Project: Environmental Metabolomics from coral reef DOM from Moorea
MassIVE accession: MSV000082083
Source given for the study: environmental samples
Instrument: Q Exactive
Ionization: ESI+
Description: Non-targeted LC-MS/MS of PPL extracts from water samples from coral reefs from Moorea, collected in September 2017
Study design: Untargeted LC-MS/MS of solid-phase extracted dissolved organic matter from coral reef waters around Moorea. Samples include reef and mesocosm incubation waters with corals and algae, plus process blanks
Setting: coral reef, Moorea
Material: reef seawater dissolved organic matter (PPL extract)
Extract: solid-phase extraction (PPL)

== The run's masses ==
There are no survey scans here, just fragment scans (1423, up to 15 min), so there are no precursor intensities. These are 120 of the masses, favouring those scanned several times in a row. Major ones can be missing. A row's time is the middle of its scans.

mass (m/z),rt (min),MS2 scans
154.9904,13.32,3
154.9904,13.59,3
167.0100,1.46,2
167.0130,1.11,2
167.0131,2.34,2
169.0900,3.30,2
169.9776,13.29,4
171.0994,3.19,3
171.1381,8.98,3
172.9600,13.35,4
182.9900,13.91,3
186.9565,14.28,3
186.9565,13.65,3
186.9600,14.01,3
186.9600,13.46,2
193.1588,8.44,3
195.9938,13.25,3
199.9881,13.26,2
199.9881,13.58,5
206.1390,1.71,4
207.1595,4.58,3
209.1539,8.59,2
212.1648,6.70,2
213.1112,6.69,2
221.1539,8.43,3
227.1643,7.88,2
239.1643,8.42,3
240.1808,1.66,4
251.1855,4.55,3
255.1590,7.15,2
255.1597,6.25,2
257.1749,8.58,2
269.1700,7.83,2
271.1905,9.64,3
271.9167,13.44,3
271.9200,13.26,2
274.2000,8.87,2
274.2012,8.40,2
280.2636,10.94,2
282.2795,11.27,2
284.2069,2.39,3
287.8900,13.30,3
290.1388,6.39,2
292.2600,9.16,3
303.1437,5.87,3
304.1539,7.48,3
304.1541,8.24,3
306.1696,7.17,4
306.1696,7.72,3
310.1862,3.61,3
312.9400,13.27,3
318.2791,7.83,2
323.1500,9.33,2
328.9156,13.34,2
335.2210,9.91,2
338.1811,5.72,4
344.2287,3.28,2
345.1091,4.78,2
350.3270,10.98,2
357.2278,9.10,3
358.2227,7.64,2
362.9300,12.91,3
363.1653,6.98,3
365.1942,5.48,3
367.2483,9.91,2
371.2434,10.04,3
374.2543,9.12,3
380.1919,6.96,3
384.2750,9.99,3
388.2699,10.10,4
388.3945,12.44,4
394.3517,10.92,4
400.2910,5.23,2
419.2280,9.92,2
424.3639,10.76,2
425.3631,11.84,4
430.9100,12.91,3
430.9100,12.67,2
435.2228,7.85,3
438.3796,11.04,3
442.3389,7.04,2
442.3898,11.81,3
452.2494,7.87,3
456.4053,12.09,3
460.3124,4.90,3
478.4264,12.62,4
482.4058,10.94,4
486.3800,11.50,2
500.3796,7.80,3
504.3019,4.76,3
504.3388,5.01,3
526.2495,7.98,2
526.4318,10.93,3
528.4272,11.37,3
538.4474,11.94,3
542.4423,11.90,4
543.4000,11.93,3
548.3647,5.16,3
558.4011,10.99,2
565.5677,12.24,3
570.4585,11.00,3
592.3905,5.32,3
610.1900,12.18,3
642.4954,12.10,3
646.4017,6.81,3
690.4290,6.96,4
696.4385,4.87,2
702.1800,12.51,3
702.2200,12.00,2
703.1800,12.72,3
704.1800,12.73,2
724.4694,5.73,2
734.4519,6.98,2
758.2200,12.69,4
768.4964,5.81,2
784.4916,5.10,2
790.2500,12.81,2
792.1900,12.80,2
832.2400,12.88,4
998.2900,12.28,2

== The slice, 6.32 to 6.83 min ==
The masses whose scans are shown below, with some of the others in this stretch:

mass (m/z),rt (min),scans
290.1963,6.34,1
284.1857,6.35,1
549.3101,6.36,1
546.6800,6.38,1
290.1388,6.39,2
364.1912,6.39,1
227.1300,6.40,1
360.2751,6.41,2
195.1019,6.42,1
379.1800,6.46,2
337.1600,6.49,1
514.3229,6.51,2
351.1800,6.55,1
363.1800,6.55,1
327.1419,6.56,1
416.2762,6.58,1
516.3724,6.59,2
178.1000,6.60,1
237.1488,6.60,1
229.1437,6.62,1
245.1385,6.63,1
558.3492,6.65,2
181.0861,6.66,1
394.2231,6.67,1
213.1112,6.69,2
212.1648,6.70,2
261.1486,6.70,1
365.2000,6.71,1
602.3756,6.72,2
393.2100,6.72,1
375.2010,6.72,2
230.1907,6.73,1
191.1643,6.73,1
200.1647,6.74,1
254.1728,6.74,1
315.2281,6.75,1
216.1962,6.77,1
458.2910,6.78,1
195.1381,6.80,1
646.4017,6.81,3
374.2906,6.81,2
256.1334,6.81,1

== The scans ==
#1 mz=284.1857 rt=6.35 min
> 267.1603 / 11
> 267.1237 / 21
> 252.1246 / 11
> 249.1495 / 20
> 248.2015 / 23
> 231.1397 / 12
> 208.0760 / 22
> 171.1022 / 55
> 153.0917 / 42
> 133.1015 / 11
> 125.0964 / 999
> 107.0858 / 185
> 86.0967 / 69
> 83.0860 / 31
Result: Composition C15H26NO4+; not identified further.
Peak assignments:
  m/z 86.0967 C5H12N+
  m/z 107.0858 C8H11+
  m/z 125.0964 C8H13O+
  m/z 153.0917 C9H13O2+
  m/z 171.1022 C9H15O3+

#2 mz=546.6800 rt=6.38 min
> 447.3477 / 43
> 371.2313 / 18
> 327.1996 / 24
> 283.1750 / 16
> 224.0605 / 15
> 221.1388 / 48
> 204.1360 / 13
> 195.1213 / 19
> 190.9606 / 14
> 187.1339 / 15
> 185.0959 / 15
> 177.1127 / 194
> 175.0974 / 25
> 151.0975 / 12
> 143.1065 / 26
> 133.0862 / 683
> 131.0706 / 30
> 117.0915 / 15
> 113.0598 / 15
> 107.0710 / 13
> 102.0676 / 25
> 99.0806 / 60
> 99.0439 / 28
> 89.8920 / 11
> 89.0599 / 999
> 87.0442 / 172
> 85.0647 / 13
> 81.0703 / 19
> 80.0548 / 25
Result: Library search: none. No formula scored well. By mass alone: 133.0862 C6H13O3+, 99.0806 C6H11O+, 89.0599 C4H9O2+, 87.0442 C4H7O2+.

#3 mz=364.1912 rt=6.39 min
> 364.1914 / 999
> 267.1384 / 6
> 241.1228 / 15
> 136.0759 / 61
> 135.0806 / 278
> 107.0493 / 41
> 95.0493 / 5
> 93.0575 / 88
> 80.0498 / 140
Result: Likely formula C23H26NO3 ([M]+, ion C23H26NO3+). Likely class: Benzene and substituted derivatives.
Peak assignments:
  m/z 80.0498 C5H6N+
  m/z 93.0575 C6H7N+•
  m/z 107.0493 C7H7O+
  m/z 135.0806 C9H11O+
  m/z 136.0759 C8H10NO+
  m/z 241.1228 C16H17O2+
  m/z 364.1914 precursor
Possible structures for C23H26NO3 [M]+ (probability):
  CC(C)(c1ccc(O)cc1)c1ccc(OCC(O)C[n+]2ccccc2)cc1 (in silico) 0.21
  none of these 0.79

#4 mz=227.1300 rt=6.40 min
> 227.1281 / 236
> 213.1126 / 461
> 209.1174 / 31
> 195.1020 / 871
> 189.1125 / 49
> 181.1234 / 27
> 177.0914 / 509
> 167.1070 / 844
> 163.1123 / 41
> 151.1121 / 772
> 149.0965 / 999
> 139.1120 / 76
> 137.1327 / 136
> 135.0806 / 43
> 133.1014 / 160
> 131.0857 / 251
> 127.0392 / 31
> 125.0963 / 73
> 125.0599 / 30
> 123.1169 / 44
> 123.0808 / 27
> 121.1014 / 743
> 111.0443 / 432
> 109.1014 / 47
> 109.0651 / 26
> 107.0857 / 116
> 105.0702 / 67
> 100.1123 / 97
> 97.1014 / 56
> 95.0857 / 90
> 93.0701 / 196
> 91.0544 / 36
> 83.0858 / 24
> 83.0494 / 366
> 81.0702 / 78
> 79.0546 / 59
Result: Likely formula C12H18O4 ([M+H]+, ion C12H19O4+).
Peak assignments:
  m/z 79.0546 C6H7+
  m/z 81.0702 C6H9+
  m/z 83.0494 C5H7O+
  m/z 93.0701 C7H9+
  m/z 95.0857 C7H11+
  m/z 97.1014 C7H13+
  m/z 105.0702 C8H9+
  m/z 107.0857 C8H11+
  m/z 109.1014 C8H13+
  m/z 111.0443 C6H7O2+
  m/z 121.1014 C9H13+
  m/z 123.1169 C9H15+
  m/z 125.0963 C8H13O+
  m/z 131.0857 C10H11+
  m/z 133.1014 C10H13+ loss of C2H6O4
  m/z 135.0806 C9H11O+ loss of C3H8O3
  m/z 137.1327 C10H17+ loss of C2H2O4
  m/z 139.1120 C9H15O+ loss of C3H4O3
  m/z 149.0965 C10H13O+ loss of C2H6O3
  m/z 151.1121 C10H15O+ loss of C2H4O3
  m/z 163.1123 C11H15O+ loss of CH2O2 + H2O
  m/z 167.1070 C10H15O2+ loss of C2H4O2
  m/z 177.0914 C11H13O2+
  m/z 189.1125 C9H17O4+ loss of C3H2
  m/z 195.1020 C11H15O3+ loss of CH4O
  m/z 213.1126 C11H17O4+ loss of CH2
  m/z 227.1281 precursor

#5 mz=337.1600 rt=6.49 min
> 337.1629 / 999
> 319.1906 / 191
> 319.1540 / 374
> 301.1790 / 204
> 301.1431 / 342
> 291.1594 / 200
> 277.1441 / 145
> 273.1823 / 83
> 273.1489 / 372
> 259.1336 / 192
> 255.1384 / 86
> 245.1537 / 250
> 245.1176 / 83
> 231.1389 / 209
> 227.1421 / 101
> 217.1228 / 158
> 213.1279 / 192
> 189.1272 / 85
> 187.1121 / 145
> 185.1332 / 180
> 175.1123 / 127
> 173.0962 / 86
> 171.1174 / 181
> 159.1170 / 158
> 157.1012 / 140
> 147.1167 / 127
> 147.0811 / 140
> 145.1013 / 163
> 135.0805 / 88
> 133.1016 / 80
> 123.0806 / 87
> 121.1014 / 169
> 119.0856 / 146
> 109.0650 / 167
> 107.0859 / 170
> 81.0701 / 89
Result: Likely calcium adduct ion: CaC13H31NO4S+.

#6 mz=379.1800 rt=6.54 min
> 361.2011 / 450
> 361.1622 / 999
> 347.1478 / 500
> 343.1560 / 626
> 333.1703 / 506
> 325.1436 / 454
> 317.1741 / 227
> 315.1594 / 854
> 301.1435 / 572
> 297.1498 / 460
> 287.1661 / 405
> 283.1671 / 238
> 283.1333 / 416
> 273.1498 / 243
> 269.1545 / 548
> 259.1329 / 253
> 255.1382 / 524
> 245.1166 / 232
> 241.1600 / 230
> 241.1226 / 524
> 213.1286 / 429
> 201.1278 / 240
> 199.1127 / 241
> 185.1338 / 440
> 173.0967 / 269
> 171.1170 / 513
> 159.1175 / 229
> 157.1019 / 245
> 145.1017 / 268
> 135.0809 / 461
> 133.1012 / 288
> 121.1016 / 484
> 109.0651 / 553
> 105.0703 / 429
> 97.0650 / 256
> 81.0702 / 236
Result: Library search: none. No formula scored well. By mass alone: 171.1170 C13H15+, 159.1175 C12H15+, 157.1019 C12H13+, 145.1017 C11H13+, 135.0809 C9H11O+, 133.1012 C10H13+, 121.1016 C9H13+, 109.0651 C7H9O+, 105.0703 C8H9+, 97.0650 C6H9O+, 81.0702 C6H9+.

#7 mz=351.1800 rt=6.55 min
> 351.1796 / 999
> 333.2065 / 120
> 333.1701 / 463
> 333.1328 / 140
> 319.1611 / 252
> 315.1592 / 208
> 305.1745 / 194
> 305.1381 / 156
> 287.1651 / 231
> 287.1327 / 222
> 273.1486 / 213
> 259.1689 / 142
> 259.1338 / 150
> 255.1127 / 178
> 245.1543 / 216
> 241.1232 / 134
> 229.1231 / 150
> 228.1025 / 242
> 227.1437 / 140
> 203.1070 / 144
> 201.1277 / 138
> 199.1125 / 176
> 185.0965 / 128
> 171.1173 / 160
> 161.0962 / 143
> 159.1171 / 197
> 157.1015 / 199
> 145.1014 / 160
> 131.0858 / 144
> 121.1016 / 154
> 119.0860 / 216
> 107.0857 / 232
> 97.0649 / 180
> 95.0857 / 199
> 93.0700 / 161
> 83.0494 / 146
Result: Tentative composition C19H27O6+.
Peak assignments:
  m/z 83.0494 C5H7O+
  m/z 93.0700 C7H9+
  m/z 95.0857 C7H11+
  m/z 97.0649 C6H9O+
  m/z 107.0857 C8H11+
  m/z 119.0860 C9H11+
  m/z 121.1016 C9H13+
  m/z 131.0858 C10H11+
  m/z 145.1014 C11H13+
  m/z 157.1015 C12H13+
  m/z 159.1171 C12H15+
  m/z 161.0962 C11H13O+
  m/z 171.1173 C13H15+
  m/z 185.0965 C13H13O+
  m/z 199.1125 C14H15O+
  m/z 201.1277 C14H17O+
  m/z 203.1070 C13H15O2+
  m/z 227.1437 C16H19O+
  m/z 229.1231 C15H17O2+
  m/z 241.1232 C16H17O2+
  m/z 245.1543 C16H21O2+
  m/z 259.1338 C16H19O3+ loss of C3H8O3
  m/z 259.1689 C17H23O2+ loss of C2H4O4
  m/z 273.1486 C17H21O3+ loss of C2H6O3
  m/z 287.1651 C18H23O3+ loss of CH2O2 + H2O
  m/z 305.1381 C17H21O5+ loss of C2H6O
  m/z 305.1745 C18H25O4+ loss of CH2O2
  m/z 315.1592 C19H23O4+ loss of 2 H2O
  m/z 333.1701 C19H25O5+ loss of H2O
  m/z 351.1796 precursor

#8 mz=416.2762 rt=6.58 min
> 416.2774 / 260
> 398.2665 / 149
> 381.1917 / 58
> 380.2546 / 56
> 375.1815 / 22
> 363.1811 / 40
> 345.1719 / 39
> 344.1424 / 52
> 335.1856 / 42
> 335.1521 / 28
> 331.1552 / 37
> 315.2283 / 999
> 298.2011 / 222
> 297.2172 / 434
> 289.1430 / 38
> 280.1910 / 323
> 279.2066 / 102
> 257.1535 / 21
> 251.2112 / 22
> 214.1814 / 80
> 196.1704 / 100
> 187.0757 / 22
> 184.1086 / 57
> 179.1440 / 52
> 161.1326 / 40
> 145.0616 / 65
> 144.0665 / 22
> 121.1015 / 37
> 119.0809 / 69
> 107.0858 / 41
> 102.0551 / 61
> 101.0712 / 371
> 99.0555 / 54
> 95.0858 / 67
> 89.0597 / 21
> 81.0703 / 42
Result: Likely formula C20H37N3O6 ([M+H]+, ion C20H38N3O6+).
Peak assignments:
  m/z 81.0703 C6H9+
  m/z 95.0858 C7H11+
  m/z 99.0555 C4H7N2O+
  m/z 101.0712 C4H9N2O+
  m/z 102.0551 C4H8NO2+
  m/z 107.0858 C8H11+
  m/z 119.0809 C4H11N2O2+
  m/z 145.0616 C5H9N2O3+
  m/z 179.1440 C12H19O+
  m/z 184.1086 C8H14N3O2+
  m/z 196.1704 C12H22NO+
  m/z 214.1814 C12H24NO2+
  m/z 279.2066 C16H27N2O2+
  m/z 280.1910 C16H26NO3+
  m/z 297.2172 C16H29N2O3+
  m/z 298.2011 C16H28NO4+
  m/z 315.2283 C16H31N2O4+
  m/z 380.2546 C20H34N3O4+ loss of 2 H2O
  m/z 398.2665 C20H36N3O5+ loss of H2O
  m/z 416.2774 precursor

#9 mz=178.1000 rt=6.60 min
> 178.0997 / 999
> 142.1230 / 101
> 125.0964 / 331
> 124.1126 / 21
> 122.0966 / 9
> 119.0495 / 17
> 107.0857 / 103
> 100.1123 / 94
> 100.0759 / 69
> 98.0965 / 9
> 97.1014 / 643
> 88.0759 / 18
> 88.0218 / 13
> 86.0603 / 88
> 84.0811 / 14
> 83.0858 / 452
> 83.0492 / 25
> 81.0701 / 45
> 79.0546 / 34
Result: [M+H]+ of C8H16ClNO; best candidate, uncertain: 8-chlorooctanamide, NC(=O)CCCCCCCCl. Likely class: Fatty Acyls.
Peak assignments:
  m/z 79.0546 C6H7+
  m/z 81.0701 C6H9+
  m/z 83.0858 C6H11+ loss of C2H6ClNO
  m/z 86.0603 C4H8NO+ loss of C4H9Cl
  m/z 97.1014 C7H13+ loss of CH4ClNO
  m/z 100.0759 C5H10NO+ loss of C3H7Cl
  m/z 100.1123 C6H14N+ loss of C2H3ClO
  m/z 142.1230 C8H16NO+ loss of HCl
  m/z 178.0997 precursor
Possible structures for C8H16ClNO [M+H]+ (probability):
  8-chlorooctanamide, NC(=O)CCCCCCCCl 0.64
  none of these 0.36

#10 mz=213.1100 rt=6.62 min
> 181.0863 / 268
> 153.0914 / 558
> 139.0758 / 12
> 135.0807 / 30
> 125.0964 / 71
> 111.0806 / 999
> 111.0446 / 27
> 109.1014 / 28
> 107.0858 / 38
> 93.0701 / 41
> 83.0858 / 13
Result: Likely formula C11H16O4 ([M+H]+, ion C11H17O4+).
Peak assignments:
  m/z 93.0701 C7H9+
  m/z 111.0806 C7H11O+
  m/z 125.0964 C8H13O+ loss of C3H4O3
  m/z 153.0914 C9H13O2+ loss of C2H4O2
  m/z 181.0863 C10H13O3+ loss of CH4O

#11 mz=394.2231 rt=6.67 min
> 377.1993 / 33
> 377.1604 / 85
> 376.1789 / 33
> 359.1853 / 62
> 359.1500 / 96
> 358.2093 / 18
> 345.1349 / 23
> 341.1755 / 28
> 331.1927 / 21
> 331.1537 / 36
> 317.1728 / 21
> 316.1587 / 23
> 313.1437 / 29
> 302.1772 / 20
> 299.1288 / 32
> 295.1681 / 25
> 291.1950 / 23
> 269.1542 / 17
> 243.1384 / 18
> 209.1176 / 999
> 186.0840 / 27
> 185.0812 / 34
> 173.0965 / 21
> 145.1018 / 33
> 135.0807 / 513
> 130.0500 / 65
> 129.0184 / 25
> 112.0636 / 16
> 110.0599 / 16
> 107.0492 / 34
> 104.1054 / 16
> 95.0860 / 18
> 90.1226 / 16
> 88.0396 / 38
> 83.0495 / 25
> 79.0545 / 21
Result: Likely Bisphenol A bis(2,3-dihydroxypropyl) ether, CC(C)(c1ccc(OCC(O)CO)cc1)c1ccc(OCC(O)CO)cc1 or a close isomer (C21H28O6, [M+NH4]+). Likely class: Benzene and substituted derivatives.
Peak assignments:
  m/z 135.0807 C9H11O+
  m/z 209.1176 C12H17O3+
  m/z 359.1853 C21H27O5+ loss of H2O + NH3
Possible structures for C21H28O6 [M+NH4]+ (probability):
  Bisphenol A bis(2,3-dihydroxypropyl) ether, CC(C)(c1ccc(OCC(O)CO)cc1)c1ccc(OCC(O)CO)cc1 0.43
  none of these 0.57

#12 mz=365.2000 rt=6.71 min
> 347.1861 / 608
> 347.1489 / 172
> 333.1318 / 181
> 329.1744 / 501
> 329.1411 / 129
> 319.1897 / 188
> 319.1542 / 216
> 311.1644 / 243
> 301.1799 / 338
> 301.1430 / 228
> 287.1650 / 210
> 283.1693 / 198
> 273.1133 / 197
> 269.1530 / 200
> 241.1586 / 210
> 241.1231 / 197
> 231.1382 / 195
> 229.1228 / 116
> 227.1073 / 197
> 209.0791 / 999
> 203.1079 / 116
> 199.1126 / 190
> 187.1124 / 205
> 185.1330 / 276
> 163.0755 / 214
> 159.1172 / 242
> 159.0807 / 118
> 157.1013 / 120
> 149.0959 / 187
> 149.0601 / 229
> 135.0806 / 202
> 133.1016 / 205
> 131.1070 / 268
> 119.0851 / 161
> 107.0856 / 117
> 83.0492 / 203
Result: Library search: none. No formula scored well. By mass alone: 159.1172 C12H15+, 157.1013 C12H13+, 135.0806 C9H11O+, 133.1016 C10H13+, 131.1070 C7H15O2+, 119.0851 C9H11+, 107.0856 C8H11+, 83.0492 C5H7O+.

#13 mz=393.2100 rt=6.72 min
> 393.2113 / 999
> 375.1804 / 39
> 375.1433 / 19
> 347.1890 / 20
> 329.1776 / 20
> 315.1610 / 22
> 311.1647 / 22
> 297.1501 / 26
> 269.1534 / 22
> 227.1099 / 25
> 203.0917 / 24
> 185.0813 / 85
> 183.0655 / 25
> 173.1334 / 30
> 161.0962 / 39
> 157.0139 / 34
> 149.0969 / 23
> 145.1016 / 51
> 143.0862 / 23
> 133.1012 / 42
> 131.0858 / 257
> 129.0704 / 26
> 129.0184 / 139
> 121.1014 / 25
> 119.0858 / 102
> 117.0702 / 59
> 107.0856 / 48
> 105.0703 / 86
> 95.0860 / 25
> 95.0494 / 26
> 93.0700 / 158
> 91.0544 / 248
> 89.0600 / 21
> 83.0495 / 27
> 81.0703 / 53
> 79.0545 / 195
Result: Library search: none. Ranked ion formulas (unconfirmed): C22H33O4S+, score 0.35. By mass alone: 173.1334 C13H17+, 157.0139 C6H5O5+, 149.0969 C10H13O+, 145.1016 C11H13+, 143.0862 C11H11+, 133.1012 C10H13+, 131.0858 C10H11+, 129.0704 C10H9+, 129.0184 C5H5O4+, 121.1014 C9H13+, 119.0858 C9H11+, 117.0702 C9H9+, 107.0856 C8H11+, 105.0703 C8H9+, 95.0860 C7H11+, 95.0494 C6H7O+, 93.0700 C7H9+, 91.0544 C7H7+, 89.0600 C4H9O2+, 83.0495 C5H7O+, 81.0703 C6H9+, 79.0545 C6H7+.

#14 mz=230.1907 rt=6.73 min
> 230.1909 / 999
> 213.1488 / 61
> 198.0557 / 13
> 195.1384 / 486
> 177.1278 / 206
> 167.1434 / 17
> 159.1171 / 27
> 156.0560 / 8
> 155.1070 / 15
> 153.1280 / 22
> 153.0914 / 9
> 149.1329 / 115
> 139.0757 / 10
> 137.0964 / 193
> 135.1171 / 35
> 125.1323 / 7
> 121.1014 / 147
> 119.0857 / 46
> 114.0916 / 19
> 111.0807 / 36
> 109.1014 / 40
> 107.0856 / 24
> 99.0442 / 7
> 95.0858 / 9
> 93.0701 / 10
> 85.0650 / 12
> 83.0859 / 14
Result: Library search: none. No formula scored well. By mass alone: 159.1171 C12H15+, 149.1329 C11H17+, 135.1171 C10H15+, 121.1014 C9H13+, 119.0857 C9H11+, 109.1014 C8H13+.

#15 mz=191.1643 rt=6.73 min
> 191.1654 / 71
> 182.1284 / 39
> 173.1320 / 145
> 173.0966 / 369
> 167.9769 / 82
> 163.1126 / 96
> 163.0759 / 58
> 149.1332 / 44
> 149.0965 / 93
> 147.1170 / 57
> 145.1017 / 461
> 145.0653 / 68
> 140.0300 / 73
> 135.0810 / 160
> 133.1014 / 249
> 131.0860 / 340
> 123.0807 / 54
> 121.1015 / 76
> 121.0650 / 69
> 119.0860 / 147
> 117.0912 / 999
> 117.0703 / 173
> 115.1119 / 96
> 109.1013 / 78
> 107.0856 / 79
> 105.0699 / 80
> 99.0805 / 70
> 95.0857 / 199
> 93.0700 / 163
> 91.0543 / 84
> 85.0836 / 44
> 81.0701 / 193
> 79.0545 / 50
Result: Likely formula C10H22O3 ([M+H]+, ion C10H23O3+).

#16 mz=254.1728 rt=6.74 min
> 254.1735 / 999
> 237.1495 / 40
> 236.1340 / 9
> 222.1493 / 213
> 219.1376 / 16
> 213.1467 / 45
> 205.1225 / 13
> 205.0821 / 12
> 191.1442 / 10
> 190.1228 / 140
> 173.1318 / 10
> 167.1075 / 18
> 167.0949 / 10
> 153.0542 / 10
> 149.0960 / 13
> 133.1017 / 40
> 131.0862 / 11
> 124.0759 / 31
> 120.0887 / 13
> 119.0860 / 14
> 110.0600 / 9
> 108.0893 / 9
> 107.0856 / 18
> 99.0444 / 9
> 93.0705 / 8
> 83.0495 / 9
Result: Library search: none. No formula scored well.

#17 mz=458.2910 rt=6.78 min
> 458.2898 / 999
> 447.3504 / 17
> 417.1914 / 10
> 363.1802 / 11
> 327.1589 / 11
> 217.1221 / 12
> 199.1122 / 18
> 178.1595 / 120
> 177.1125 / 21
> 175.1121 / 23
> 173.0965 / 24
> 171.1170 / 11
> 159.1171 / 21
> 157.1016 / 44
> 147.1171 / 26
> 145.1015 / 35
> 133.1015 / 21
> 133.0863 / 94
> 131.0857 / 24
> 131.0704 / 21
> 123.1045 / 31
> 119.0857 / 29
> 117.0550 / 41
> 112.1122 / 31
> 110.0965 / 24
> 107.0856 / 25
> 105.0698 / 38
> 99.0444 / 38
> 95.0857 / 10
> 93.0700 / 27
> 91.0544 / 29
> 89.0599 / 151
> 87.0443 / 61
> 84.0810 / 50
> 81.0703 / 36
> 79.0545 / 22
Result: Tentative composition C27H40NO5+.
Peak assignments:
  m/z 79.0545 C6H7+
  m/z 81.0703 C6H9+
  m/z 84.0810 C5H10N+
  m/z 87.0443 C4H7O2+
  m/z 91.0544 C7H7+
  m/z 93.0700 C7H9+
  m/z 95.0857 C7H11+
  m/z 99.0444 C5H7O2+
  m/z 105.0698 C8H9+
  m/z 107.0856 C8H11+
  m/z 110.0965 C7H12N+
  m/z 112.1122 C7H14N+
  m/z 117.0550 C5H9O3+
  m/z 119.0857 C9H11+
  m/z 131.0704 C6H11O3+
  m/z 131.0857 C10H11+
  m/z 133.1015 C10H13+
  m/z 145.1015 C11H13+
  m/z 147.1171 C11H15+
  m/z 157.1016 C12H13+
  m/z 159.1171 C12H15+
  m/z 171.1170 C13H15+
  m/z 173.0965 C12H13O+
  m/z 175.1121 C12H15O+
  m/z 178.1595 C12H20N+
  m/z 199.1122 C14H15O+
  m/z 217.1221 C14H17O2+
  m/z 327.1589 C20H23O4+
  m/z 458.2898 precursor

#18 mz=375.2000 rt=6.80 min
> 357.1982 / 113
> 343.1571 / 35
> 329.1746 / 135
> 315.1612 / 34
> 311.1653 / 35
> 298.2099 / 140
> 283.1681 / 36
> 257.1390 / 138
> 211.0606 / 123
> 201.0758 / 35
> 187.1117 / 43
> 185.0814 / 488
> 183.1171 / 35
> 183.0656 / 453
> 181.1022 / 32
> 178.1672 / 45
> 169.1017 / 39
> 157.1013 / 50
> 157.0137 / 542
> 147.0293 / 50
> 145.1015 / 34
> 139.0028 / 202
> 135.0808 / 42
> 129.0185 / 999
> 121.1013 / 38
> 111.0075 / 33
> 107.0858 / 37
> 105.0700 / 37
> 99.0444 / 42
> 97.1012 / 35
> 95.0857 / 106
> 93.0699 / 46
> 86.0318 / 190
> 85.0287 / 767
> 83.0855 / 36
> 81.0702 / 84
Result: Likely formula C18H30O8 ([M+H]+, ion C18H31O8+). Likely class: Carboxylic acids and derivatives.
Peak assignments:
  m/z 81.0702 C6H9+
  m/z 85.0287 C4H5O2+
  m/z 93.0699 C7H9+
  m/z 95.0857 C7H11+
  m/z 99.0444 C5H7O2+
  m/z 129.0185 C5H5O4+
  m/z 135.0808 C9H11O+
  m/z 147.0293 C5H7O5+
  m/z 157.0137 C6H5O5+
  m/z 157.1013 C12H13+
  m/z 183.0656 C9H11O4+
  m/z 185.0814 C9H13O4+
  m/z 187.1117 C13H15O+
  m/z 257.1390 C13H21O5+

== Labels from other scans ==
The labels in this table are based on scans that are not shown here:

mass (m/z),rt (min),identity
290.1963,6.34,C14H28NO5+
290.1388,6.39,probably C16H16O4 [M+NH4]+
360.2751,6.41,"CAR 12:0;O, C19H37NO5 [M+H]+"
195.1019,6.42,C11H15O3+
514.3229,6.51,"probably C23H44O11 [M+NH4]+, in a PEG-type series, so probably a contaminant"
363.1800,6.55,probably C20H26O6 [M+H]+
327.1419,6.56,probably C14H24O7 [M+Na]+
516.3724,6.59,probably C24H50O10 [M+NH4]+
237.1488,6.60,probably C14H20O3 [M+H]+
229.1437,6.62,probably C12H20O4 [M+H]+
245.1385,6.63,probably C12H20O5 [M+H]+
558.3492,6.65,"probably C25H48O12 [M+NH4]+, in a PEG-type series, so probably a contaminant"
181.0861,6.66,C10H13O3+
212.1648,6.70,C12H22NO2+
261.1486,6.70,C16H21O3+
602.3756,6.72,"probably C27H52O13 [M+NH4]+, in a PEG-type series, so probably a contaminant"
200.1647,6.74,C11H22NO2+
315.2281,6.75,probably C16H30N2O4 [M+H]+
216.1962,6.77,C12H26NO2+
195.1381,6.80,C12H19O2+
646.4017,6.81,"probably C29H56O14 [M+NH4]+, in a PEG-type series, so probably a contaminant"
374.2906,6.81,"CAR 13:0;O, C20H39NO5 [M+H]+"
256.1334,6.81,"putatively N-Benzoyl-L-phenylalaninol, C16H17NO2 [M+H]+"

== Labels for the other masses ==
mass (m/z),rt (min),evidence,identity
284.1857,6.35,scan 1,C15H26NO4+
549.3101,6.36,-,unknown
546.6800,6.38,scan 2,unknown
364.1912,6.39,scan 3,probably C23H26NO3 [M]+
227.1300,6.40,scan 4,probably C12H18O4 [M+H]+
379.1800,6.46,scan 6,unknown
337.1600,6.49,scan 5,probably a calcium adduct ion
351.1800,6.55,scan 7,tentatively C19H27O6+
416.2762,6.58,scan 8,probably C20H37N3O6 [M+H]+
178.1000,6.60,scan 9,"tentatively 8-chlorooctanamide, C8H16ClNO [M+H]+"
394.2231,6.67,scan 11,"likely Bisphenol A bis(2,3-dihydroxypropyl) ether or an isomer, C21H28O6 [M+NH4]+, usually a lab contaminant"
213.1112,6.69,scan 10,probably C11H16O4 [M+H]+
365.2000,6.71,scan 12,unknown
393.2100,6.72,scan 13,unknown
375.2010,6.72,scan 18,probably C18H30O8 [M+H]+
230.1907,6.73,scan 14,unknown
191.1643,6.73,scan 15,probably C10H22O3 [M+H]+
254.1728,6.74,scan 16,unknown
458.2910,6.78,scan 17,tentatively C27H40NO5+